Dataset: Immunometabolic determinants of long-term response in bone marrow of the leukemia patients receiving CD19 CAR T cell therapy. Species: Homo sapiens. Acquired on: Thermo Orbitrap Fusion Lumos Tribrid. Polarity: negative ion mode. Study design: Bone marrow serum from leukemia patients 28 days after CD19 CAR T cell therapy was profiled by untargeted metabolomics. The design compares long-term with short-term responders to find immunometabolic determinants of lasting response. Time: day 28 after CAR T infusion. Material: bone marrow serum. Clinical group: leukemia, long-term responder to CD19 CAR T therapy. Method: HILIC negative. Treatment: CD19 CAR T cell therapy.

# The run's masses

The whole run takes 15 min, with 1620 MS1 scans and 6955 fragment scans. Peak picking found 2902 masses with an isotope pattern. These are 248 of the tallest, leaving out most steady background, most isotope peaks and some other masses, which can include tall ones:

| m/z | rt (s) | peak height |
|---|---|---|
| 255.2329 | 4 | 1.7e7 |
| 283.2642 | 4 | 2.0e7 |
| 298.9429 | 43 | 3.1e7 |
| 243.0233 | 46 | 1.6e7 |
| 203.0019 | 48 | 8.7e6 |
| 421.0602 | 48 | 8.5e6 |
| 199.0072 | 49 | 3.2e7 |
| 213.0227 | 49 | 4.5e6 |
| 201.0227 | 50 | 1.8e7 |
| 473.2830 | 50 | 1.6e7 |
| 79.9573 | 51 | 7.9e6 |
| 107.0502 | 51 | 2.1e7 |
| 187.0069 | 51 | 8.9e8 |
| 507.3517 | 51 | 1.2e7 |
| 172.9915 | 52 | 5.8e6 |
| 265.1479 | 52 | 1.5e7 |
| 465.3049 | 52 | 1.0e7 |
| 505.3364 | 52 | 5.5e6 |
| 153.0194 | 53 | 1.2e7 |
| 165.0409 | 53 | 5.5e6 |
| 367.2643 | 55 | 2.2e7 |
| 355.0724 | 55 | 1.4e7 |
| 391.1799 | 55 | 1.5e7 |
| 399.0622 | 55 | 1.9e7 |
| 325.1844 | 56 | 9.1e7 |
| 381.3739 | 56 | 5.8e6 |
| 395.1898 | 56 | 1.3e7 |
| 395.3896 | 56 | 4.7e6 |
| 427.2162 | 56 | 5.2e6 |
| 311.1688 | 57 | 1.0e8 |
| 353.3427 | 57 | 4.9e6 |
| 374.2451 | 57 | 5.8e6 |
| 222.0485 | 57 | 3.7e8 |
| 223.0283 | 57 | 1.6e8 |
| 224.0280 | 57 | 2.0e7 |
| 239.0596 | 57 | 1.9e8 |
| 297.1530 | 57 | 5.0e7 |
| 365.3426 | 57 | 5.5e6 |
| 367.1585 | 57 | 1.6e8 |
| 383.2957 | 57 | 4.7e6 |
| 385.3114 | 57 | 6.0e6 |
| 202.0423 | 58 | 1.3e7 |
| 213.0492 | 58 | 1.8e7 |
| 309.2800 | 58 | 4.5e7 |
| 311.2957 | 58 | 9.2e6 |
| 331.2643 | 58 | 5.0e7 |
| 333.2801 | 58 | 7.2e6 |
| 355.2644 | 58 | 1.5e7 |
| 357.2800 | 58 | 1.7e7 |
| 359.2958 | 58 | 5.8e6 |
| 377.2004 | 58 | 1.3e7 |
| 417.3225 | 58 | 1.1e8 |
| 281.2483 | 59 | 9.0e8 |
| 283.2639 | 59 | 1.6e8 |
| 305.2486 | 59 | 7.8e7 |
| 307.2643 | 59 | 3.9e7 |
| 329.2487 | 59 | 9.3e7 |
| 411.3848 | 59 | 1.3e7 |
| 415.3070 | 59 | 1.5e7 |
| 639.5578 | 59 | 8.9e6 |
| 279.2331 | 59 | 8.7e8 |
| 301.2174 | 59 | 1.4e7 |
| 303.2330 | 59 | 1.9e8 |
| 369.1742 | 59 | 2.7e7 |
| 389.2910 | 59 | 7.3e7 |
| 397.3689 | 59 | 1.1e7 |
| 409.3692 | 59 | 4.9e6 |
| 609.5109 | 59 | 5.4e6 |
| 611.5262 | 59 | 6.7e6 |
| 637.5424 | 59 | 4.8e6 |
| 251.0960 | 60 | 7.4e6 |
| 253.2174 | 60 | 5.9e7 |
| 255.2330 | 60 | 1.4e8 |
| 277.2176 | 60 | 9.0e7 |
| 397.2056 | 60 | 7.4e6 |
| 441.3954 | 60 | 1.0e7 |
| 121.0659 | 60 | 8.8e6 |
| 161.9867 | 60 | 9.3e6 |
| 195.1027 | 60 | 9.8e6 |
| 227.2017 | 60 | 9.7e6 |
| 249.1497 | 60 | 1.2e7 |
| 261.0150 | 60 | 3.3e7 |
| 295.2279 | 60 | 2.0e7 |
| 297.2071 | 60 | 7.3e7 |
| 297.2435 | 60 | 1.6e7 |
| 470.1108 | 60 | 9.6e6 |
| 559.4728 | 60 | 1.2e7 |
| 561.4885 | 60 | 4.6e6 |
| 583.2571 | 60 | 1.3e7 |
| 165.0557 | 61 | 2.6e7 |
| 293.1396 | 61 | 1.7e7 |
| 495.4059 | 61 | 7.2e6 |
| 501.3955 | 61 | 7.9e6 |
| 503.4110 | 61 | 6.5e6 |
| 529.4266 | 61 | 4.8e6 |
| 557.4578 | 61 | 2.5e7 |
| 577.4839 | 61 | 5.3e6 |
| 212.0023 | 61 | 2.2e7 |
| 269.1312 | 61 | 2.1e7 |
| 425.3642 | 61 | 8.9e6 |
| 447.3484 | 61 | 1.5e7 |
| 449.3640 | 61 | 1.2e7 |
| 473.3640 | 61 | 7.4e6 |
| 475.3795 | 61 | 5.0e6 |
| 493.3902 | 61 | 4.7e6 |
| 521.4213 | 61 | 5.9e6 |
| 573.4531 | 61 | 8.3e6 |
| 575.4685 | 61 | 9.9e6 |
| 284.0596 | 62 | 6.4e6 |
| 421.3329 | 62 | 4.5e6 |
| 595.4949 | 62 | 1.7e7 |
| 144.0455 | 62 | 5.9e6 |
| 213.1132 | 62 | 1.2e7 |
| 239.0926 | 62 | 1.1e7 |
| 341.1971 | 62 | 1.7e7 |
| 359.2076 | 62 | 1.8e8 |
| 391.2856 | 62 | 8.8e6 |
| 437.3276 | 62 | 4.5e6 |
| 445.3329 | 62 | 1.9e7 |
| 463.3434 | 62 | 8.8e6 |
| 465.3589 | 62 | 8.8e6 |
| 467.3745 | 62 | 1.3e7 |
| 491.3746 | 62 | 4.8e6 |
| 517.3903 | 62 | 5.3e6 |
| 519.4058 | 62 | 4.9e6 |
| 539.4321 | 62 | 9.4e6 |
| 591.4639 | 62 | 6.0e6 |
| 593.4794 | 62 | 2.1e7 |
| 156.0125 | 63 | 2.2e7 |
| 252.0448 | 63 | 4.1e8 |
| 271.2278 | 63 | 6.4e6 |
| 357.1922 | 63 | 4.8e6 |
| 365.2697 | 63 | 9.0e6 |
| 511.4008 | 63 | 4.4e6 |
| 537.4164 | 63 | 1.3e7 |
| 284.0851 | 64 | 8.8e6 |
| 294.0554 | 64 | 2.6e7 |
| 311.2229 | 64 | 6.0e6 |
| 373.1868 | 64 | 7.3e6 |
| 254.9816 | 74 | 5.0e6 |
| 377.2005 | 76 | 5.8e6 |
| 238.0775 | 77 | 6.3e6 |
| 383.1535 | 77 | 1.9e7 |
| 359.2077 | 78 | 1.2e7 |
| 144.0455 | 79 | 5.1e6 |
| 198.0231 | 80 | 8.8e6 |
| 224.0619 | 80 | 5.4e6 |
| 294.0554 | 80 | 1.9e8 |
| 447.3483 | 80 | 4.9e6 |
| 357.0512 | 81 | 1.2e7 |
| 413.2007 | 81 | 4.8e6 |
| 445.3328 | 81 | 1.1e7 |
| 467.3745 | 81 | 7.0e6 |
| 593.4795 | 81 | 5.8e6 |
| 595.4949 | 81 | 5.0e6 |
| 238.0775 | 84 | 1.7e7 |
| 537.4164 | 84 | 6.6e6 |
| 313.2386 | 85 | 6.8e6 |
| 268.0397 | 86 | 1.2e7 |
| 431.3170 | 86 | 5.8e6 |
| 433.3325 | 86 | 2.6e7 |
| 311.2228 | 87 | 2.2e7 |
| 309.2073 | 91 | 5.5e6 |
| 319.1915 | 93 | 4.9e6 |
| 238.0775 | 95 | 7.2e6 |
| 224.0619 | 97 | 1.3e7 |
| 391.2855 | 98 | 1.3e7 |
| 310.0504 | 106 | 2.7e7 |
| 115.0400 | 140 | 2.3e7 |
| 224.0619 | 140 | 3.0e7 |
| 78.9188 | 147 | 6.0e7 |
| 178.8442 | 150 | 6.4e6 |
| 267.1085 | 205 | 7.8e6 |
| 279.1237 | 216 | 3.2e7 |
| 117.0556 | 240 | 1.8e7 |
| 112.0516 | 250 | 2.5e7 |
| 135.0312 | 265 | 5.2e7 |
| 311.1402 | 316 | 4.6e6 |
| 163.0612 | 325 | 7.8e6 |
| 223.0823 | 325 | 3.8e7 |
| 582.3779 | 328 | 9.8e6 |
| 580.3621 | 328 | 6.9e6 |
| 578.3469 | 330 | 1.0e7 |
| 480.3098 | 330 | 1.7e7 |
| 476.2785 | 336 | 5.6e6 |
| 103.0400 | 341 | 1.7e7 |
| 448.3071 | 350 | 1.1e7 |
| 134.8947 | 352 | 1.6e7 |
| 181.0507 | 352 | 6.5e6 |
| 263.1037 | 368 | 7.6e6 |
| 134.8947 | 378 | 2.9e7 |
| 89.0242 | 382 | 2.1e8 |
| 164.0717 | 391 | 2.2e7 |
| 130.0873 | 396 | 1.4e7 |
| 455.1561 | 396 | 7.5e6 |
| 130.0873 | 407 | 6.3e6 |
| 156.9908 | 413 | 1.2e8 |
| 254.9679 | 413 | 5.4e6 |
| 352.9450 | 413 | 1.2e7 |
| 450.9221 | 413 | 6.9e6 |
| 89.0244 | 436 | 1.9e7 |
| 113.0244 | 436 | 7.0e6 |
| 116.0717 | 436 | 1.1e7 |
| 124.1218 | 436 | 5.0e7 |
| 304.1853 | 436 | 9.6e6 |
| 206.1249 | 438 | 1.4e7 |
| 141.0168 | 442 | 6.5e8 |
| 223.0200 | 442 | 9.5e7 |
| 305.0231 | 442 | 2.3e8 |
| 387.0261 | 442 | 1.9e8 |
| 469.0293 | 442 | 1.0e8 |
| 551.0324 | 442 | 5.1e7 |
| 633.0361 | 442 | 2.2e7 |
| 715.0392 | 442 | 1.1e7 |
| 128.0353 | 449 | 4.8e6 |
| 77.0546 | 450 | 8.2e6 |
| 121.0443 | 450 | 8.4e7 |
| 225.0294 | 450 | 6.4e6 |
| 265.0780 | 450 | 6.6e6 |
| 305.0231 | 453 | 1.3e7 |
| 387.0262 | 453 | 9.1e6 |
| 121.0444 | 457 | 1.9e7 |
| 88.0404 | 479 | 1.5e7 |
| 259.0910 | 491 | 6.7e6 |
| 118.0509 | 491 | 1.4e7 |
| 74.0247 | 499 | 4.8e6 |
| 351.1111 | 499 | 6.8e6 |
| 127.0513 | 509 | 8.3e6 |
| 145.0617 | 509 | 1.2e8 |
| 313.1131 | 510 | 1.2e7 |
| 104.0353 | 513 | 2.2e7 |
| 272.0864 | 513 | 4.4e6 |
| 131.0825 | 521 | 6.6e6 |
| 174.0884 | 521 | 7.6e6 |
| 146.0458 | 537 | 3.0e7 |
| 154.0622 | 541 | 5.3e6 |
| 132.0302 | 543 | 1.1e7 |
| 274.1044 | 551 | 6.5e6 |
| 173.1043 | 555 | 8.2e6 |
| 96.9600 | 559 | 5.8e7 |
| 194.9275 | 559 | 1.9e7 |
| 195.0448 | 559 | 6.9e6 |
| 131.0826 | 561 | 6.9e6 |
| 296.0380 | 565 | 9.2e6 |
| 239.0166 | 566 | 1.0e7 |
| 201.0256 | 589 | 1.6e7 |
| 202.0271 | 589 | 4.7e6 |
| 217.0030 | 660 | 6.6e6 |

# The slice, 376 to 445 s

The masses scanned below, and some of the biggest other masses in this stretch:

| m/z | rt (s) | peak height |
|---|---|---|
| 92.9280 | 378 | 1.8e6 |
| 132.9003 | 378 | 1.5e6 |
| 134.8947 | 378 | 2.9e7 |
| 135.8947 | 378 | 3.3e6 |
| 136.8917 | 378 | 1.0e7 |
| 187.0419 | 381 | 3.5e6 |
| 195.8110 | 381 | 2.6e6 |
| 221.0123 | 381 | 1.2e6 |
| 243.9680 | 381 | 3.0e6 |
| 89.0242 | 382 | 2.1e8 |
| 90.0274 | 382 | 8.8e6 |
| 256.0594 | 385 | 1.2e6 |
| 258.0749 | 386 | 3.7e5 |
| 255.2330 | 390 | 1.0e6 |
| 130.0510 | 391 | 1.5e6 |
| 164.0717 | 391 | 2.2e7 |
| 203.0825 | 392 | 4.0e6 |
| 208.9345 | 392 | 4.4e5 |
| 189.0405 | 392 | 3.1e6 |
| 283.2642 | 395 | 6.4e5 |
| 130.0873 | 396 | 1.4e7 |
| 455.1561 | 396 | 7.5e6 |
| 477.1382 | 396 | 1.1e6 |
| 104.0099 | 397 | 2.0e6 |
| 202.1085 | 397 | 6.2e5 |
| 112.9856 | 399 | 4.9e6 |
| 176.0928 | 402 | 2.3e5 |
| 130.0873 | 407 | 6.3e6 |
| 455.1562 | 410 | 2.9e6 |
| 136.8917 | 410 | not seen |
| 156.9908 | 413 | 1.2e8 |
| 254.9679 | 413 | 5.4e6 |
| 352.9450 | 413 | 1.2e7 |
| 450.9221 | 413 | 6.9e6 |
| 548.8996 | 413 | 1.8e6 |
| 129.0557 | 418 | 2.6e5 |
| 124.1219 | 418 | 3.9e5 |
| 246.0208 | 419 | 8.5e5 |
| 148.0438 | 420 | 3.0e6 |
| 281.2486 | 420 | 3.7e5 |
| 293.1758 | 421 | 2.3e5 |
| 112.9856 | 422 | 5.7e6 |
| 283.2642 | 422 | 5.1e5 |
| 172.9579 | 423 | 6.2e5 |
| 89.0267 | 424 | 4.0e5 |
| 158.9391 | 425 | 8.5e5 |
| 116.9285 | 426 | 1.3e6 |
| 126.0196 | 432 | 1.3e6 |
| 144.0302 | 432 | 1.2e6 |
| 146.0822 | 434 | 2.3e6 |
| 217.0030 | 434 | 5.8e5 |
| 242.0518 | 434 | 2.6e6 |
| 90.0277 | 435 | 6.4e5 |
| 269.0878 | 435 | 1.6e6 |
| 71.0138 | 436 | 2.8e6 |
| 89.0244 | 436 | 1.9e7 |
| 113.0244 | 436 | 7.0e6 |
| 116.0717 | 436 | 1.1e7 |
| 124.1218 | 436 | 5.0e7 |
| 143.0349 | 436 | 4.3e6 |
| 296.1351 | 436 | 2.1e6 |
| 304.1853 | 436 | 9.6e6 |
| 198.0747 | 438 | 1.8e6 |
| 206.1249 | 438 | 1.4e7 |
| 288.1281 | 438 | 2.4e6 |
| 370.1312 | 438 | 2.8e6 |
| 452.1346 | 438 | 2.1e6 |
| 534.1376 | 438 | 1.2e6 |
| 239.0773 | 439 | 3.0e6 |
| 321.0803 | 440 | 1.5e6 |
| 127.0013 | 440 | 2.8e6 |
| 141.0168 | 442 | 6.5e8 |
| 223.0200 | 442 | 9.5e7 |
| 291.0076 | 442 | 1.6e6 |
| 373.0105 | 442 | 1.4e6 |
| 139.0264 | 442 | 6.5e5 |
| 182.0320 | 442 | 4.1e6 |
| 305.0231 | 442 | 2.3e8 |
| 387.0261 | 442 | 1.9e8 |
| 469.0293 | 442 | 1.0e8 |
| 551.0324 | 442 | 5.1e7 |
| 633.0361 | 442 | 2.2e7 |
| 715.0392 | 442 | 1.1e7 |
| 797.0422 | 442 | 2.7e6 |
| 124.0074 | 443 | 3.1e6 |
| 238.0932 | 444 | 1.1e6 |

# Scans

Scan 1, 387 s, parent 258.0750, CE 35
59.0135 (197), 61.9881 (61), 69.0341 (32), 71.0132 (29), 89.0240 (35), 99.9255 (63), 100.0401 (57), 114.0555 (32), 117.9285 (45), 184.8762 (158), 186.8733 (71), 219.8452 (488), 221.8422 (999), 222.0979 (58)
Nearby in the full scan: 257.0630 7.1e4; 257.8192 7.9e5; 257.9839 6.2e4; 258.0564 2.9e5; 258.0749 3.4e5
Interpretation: Low-mass fragments fit 100.0401 C4H6NO2-, 59.0135 C2H3O2-. The spectrum may be mixed.

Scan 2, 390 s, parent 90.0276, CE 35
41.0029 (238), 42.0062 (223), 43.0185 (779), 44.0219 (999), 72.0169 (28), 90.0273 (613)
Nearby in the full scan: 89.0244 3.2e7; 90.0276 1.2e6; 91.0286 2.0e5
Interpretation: Composition C3H5O3-; not identified further. The selected precursor is its M+1 isotope peak.

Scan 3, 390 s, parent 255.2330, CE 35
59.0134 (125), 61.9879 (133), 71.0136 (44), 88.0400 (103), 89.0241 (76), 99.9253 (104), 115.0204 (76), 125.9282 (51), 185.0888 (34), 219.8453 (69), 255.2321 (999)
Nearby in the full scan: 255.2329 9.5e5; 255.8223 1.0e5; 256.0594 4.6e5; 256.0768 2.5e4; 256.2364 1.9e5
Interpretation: Ion formula probably C16H31O2-. This scan alone may not settle the call.

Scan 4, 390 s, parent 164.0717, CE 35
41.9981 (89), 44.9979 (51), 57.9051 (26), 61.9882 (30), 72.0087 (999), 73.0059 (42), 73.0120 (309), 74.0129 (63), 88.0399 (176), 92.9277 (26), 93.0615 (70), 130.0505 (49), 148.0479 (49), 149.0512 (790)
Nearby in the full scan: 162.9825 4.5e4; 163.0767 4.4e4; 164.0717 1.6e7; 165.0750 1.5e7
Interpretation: Low-mass fragments fit 72.0087 C2H2NO2-.

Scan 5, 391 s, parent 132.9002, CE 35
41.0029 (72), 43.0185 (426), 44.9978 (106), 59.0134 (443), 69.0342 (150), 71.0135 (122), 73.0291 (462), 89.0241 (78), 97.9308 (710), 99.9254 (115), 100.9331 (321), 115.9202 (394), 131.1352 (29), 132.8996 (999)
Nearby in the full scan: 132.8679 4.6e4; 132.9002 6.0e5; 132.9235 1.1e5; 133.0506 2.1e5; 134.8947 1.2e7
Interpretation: Not annotated.

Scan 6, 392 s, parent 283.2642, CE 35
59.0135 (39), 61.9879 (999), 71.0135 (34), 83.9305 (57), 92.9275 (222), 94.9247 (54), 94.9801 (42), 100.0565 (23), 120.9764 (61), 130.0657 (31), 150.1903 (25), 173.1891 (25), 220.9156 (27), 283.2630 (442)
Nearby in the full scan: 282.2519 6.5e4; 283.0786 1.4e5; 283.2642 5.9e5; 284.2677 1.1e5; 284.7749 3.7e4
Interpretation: Ion formula probably C18H35O2-. Some main peaks are unassigned, so the spectrum may be mixed.

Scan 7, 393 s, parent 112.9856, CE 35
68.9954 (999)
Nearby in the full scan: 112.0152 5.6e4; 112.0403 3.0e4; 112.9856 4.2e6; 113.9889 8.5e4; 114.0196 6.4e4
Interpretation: [M-H]- of C2HF3O2; a weak lead is Trifluoroacetic acid, O=C(O)C(F)(F)F or something close to it. Confidence 0.52. Likely class: Carboxylic acids and derivatives.
Annotated peaks:
- 68.9954 CF3-
Ranked candidates for C2HF3O2 [M-H]-:
- 0.49 Trifluoroacetic acid, O=C(O)C(F)(F)F
- 0.51 other

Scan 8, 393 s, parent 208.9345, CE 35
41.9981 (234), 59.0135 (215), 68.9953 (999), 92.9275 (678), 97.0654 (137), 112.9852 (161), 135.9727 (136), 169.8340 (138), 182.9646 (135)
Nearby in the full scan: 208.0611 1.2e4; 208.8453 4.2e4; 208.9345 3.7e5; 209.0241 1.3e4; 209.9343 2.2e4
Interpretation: Unknown.

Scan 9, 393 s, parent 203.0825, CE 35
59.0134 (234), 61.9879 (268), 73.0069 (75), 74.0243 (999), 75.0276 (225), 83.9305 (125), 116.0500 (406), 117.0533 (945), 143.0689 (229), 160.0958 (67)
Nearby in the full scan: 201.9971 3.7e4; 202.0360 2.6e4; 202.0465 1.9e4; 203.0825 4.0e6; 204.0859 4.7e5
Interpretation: Composition C11H11N2O2-; not identified further. Some main peaks are unassigned, so the spectrum may be mixed.

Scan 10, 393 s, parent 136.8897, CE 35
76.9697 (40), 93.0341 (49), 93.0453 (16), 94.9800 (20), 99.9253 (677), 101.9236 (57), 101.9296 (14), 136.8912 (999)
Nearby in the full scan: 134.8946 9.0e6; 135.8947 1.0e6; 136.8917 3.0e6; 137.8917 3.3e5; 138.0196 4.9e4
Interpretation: Likely inorganic or metal-containing ion. Confidence 0.80.

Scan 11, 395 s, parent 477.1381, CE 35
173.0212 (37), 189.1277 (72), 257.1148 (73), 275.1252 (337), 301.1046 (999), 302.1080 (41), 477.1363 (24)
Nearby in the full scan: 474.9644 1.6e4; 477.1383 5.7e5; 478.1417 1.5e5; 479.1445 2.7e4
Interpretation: Likely formula C21H28O11 ([M+Na-2H]-, ion C21H26NaO11-). Another ion of the same compound would help confirm this. Confidence 0.89.
Annotated peaks:
- 477.1363 C21H26NaO11- precursor
- 301.1046 C15H18NaO5-
- 275.1252 C14H20NaO4-
- 257.1148 C14H18NaO3-
- 189.1277 C13H17O-

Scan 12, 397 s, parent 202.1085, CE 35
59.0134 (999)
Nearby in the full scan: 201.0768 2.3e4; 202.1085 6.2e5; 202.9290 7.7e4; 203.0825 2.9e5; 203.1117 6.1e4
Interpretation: Likely formula C9H17NO4 ([M-H]-, ion C9H16NO4-). Confidence 0.88.
Annotated peaks:
- 59.0134 C2H3O2-

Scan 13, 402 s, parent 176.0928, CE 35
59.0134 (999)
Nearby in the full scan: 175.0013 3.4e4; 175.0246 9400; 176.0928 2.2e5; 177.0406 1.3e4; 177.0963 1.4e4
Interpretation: Composition C7H14NO4-; not identified further. Another ion of the same compound would help confirm this. Confidence 0.96.
Annotated peaks:
- 59.0134 C2H3O2-

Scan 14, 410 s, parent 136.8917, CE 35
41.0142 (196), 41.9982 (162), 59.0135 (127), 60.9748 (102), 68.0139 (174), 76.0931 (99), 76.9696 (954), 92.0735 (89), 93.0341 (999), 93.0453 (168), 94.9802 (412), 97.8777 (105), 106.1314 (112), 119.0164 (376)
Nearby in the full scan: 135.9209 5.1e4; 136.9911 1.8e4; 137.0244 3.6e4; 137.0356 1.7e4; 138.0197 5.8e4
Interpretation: Not annotated.

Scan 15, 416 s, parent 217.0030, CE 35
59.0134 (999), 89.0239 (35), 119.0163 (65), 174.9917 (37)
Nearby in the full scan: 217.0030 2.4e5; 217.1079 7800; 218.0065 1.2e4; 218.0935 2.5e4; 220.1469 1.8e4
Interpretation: Tentative formulas, best first: C4H11O6P2- 0.22. Low-mass fragments fit 59.0134 C2H3O2-.

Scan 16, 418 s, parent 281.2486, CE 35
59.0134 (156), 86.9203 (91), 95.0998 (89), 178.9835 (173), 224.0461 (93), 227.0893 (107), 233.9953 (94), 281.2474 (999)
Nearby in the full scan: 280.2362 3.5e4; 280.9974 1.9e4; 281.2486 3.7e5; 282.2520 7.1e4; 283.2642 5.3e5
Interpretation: Ion formula probably C18H33O2-. This scan alone may not settle the call.

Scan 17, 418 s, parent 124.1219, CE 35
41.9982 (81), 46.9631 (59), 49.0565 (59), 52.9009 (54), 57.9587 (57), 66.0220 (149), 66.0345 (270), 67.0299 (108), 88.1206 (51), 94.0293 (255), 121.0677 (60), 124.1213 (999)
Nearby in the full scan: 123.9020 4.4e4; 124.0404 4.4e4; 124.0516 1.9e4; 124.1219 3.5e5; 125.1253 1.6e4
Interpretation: Unassigned.

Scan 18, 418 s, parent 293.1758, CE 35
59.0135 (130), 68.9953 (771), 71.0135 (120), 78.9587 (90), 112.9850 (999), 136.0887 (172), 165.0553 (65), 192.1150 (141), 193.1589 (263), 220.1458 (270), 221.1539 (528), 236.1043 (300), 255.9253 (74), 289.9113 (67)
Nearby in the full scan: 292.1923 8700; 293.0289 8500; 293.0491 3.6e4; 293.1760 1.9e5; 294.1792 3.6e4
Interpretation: Likely formula C17H26O4 ([M-H]-, ion C17H25O4-). Confidence 0.95.
Annotated peaks:
- 236.1043 C13H16O4-•
- 221.1539 C14H21O2-
- 220.1458 C14H20O2-•
- 193.1589 C13H21O-
- 192.1150 C12H16O2-•
- 165.0553 C9H9O3-
- 136.0887 C9H12O-•
- 71.0135 C3H3O2-
- 59.0135 C2H3O2-
Ranked candidates for C17H26O4 [M-H]-:
- 0.15 CC(C)(C)C1=CC(O)(CCC(=O)O)C=C(C(C)(C)C)C1=O
- 0.11 2-(3,5-ditert-butyl-4-hydroxyphenoxy)propanoic acid, CC(Oc1cc(C(C)(C)C)c(O)c(C(C)(C)C)c1)C(=O)O
- 0.74 other

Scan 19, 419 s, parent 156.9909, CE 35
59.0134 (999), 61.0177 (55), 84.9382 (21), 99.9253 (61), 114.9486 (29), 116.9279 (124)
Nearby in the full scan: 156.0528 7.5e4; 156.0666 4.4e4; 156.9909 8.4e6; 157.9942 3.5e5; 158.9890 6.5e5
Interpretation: Precursor loses H3PO4 to 59.0134. Low-mass fragments fit 59.0134 C2H3O2-.

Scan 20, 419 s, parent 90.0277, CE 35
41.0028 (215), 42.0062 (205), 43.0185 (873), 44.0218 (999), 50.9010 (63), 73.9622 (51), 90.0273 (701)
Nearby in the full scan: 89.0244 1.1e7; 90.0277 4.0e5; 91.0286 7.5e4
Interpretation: Composition C3H5O3-; not identified further. The selected precursor is its M+1 isotope peak.

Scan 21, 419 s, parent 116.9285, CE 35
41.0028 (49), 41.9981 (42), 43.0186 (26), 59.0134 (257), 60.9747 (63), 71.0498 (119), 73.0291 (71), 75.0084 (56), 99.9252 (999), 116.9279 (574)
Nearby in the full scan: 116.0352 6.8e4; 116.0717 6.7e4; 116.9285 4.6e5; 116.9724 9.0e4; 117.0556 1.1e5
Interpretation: Likely inorganic or metal-containing ion. This scan alone may not settle the call. Confidence 0.78.

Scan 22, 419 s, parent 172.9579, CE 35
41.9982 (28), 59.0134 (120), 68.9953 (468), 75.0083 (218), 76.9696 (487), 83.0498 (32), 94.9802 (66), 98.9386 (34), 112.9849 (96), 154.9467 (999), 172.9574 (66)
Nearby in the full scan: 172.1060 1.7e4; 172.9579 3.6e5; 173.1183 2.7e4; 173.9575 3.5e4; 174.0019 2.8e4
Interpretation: Likely inorganic or metal-containing ion. Confidence 0.80.

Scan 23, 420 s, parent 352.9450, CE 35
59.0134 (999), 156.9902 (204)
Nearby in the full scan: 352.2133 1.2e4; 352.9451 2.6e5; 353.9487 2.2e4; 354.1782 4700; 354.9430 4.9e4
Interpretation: Likely salt cluster ion: C6H12O10PK2-. This scan alone may not settle the call. Confidence 0.91.

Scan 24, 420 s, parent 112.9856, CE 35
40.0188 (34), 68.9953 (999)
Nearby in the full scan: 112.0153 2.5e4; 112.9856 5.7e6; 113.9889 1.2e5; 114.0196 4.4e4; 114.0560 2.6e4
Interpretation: [M-H]- of C2HF3O2; a weak lead is Trifluoroacetic acid, O=C(O)C(F)(F)F or something close to it. Confidence 0.52. Likely class: Carboxylic acids and derivatives.
Annotated peaks:
- 68.9953 CF3-
Ranked candidates for C2HF3O2 [M-H]-:
- 0.49 Trifluoroacetic acid, O=C(O)C(F)(F)F
- 0.51 other

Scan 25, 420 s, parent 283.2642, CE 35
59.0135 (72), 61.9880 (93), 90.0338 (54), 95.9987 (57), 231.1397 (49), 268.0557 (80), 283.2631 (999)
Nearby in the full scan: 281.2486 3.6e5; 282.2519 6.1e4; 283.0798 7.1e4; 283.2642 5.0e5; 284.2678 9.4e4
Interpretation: Ion formula probably C18H35O2-.

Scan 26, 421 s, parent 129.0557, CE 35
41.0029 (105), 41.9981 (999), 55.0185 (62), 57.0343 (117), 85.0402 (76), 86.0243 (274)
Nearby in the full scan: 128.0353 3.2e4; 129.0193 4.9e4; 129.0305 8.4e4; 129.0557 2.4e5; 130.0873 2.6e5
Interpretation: Composition C6H9O3-; not identified further. Some main peaks are unassigned, so the spectrum may be mixed.

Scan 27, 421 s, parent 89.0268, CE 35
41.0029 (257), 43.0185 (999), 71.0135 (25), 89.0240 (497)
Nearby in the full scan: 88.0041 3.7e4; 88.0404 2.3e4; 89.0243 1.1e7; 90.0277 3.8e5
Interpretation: Unassigned.

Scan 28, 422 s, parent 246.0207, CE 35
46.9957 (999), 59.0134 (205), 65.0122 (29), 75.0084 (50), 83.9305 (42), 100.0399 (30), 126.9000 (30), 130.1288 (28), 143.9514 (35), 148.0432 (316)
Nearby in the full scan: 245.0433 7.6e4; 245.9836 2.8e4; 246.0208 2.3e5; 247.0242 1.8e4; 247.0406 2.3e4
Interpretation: Tentative formulas, best first: C5H13NO6PS- 0.60. The first would be C5H14NO6PS as [M-H]-. Under C5H13NO6PS-: peaks explained: 148.0432 C5H10NO2S-, 75.0084 C2H3O3-, 59.0134 C2H3O2-, 46.9957 CH3S-. Precursor loses H3PO4 to 148.0432.

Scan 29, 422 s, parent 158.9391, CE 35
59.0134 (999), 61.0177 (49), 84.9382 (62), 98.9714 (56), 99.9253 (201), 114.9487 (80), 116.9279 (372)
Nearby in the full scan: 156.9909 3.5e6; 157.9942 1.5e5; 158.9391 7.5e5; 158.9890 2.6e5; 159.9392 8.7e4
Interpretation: Likely inorganic or metal-containing ion. This scan alone may not settle the call. Confidence 0.78.

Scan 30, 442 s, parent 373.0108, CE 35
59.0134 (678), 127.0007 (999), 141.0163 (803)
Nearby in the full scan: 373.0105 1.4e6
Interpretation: Tentative formulas, best first: C14H8F3N2O5S- 0.16. Low-mass fragments fit 59.0134 C2H3O2-.

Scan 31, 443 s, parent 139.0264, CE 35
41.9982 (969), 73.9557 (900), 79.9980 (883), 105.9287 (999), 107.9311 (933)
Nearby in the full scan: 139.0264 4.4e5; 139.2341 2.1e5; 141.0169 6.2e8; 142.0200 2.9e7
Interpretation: Likely inorganic or metal-containing ion. Confidence 0.65.

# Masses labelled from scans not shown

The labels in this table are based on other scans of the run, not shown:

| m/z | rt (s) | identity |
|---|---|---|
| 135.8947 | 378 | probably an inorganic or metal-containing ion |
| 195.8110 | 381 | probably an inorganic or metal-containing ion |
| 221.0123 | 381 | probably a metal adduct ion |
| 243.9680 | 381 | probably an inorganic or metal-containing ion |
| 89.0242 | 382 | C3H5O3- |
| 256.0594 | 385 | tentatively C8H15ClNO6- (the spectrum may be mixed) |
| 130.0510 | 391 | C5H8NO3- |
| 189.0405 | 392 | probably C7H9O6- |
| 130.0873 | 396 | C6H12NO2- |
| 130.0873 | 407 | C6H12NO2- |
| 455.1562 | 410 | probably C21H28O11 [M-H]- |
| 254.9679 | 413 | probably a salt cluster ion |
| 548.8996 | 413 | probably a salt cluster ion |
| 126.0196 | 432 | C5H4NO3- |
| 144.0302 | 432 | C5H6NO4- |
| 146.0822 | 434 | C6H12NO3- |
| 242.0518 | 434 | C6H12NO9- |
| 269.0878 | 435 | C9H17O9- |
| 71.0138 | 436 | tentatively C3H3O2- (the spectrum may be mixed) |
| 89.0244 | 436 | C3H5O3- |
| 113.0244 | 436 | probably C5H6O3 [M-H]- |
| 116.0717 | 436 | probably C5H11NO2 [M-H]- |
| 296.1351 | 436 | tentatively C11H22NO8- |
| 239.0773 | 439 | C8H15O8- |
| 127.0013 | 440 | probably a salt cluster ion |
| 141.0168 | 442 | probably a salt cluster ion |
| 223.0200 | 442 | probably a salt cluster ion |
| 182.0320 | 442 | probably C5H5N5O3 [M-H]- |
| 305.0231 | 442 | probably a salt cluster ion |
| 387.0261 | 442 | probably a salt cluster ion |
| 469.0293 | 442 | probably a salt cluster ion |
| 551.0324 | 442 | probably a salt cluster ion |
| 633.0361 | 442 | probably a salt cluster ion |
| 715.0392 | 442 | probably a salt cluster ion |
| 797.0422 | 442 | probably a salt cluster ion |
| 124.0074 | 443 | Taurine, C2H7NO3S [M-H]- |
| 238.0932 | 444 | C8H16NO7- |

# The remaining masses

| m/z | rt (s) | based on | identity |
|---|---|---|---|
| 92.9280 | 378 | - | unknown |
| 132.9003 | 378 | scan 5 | unknown |
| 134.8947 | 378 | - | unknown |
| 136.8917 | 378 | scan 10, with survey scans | probably an isotope peak of 134.8947 |
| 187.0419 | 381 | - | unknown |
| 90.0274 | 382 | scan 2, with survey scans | probably an isotope peak of 89.0242 |
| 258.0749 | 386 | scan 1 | unknown |
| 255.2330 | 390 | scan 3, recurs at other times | tentatively C16H31O2- (perhaps background, or a peak's tail) |
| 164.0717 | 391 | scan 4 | unknown |
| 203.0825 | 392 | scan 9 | probably C11H11N2O2- (the spectrum may be mixed) |
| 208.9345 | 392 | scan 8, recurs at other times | unknown (perhaps background, or a peak's tail) |
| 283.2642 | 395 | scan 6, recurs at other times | tentatively C18H35O2- (the spectrum may be mixed) (perhaps background, or a peak's tail) |
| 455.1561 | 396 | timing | probably [M-H]- of the molecule that gives 477.1382 (C21H28O11) |
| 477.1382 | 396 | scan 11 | probably C21H28O11 [M+Na-2H]- |
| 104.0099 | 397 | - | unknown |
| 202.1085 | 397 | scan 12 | probably C9H17NO4 [M-H]- |
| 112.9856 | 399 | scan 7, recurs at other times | tentatively Trifluoroacetic acid or an isomer, C2HF3O2 [M-H]-, usually a lab contaminant (perhaps background, or a peak's tail) |
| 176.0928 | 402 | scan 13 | probably C7H14NO4- |
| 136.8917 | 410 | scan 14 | unknown |
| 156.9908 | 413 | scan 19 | unknown |
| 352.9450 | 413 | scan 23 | probably a salt cluster ion |
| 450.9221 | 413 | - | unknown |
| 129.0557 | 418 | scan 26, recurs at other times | probably C6H9O3- (the spectrum may be mixed) (perhaps background, or a peak's tail) |
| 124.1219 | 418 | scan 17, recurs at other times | unknown (perhaps background, or a peak's tail) |
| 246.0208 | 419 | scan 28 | unknown |
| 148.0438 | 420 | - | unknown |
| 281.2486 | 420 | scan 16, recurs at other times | tentatively C18H33O2- (perhaps background, or a peak's tail) |
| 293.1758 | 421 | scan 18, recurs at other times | probably C17H26O4 [M-H]- (perhaps background, or a peak's tail) |
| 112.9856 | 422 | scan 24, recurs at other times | tentatively Trifluoroacetic acid or an isomer, C2HF3O2 [M-H]-, usually a lab contaminant (perhaps background, or a peak's tail) |
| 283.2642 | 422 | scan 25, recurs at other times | tentatively C18H35O2- (perhaps background, or a peak's tail) |
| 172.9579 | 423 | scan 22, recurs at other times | probably an inorganic or metal-containing ion (perhaps background, or a peak's tail) |
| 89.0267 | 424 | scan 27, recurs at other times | unknown (perhaps background, or a peak's tail) |
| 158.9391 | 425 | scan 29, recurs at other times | probably an inorganic or metal-containing ion (perhaps background, or a peak's tail) |
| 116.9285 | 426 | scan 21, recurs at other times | probably an inorganic or metal-containing ion (perhaps background, or a peak's tail) |
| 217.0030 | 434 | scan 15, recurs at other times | unknown (perhaps background, or a peak's tail) |
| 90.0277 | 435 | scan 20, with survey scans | probably an isotope peak of 89.0244 |
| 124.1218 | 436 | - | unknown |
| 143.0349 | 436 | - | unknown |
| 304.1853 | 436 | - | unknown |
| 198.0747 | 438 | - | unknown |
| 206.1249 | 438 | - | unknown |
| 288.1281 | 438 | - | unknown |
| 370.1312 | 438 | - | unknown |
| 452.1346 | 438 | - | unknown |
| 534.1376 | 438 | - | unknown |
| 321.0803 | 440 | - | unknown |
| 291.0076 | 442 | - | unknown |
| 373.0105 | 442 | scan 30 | unknown |
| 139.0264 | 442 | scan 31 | probably an inorganic or metal-containing ion |

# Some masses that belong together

- At 396 s, 2 masses probably come from one molecule, C21H28O11: 477.1382 [M+Na-2H]- and 455.1561 [M-H]-.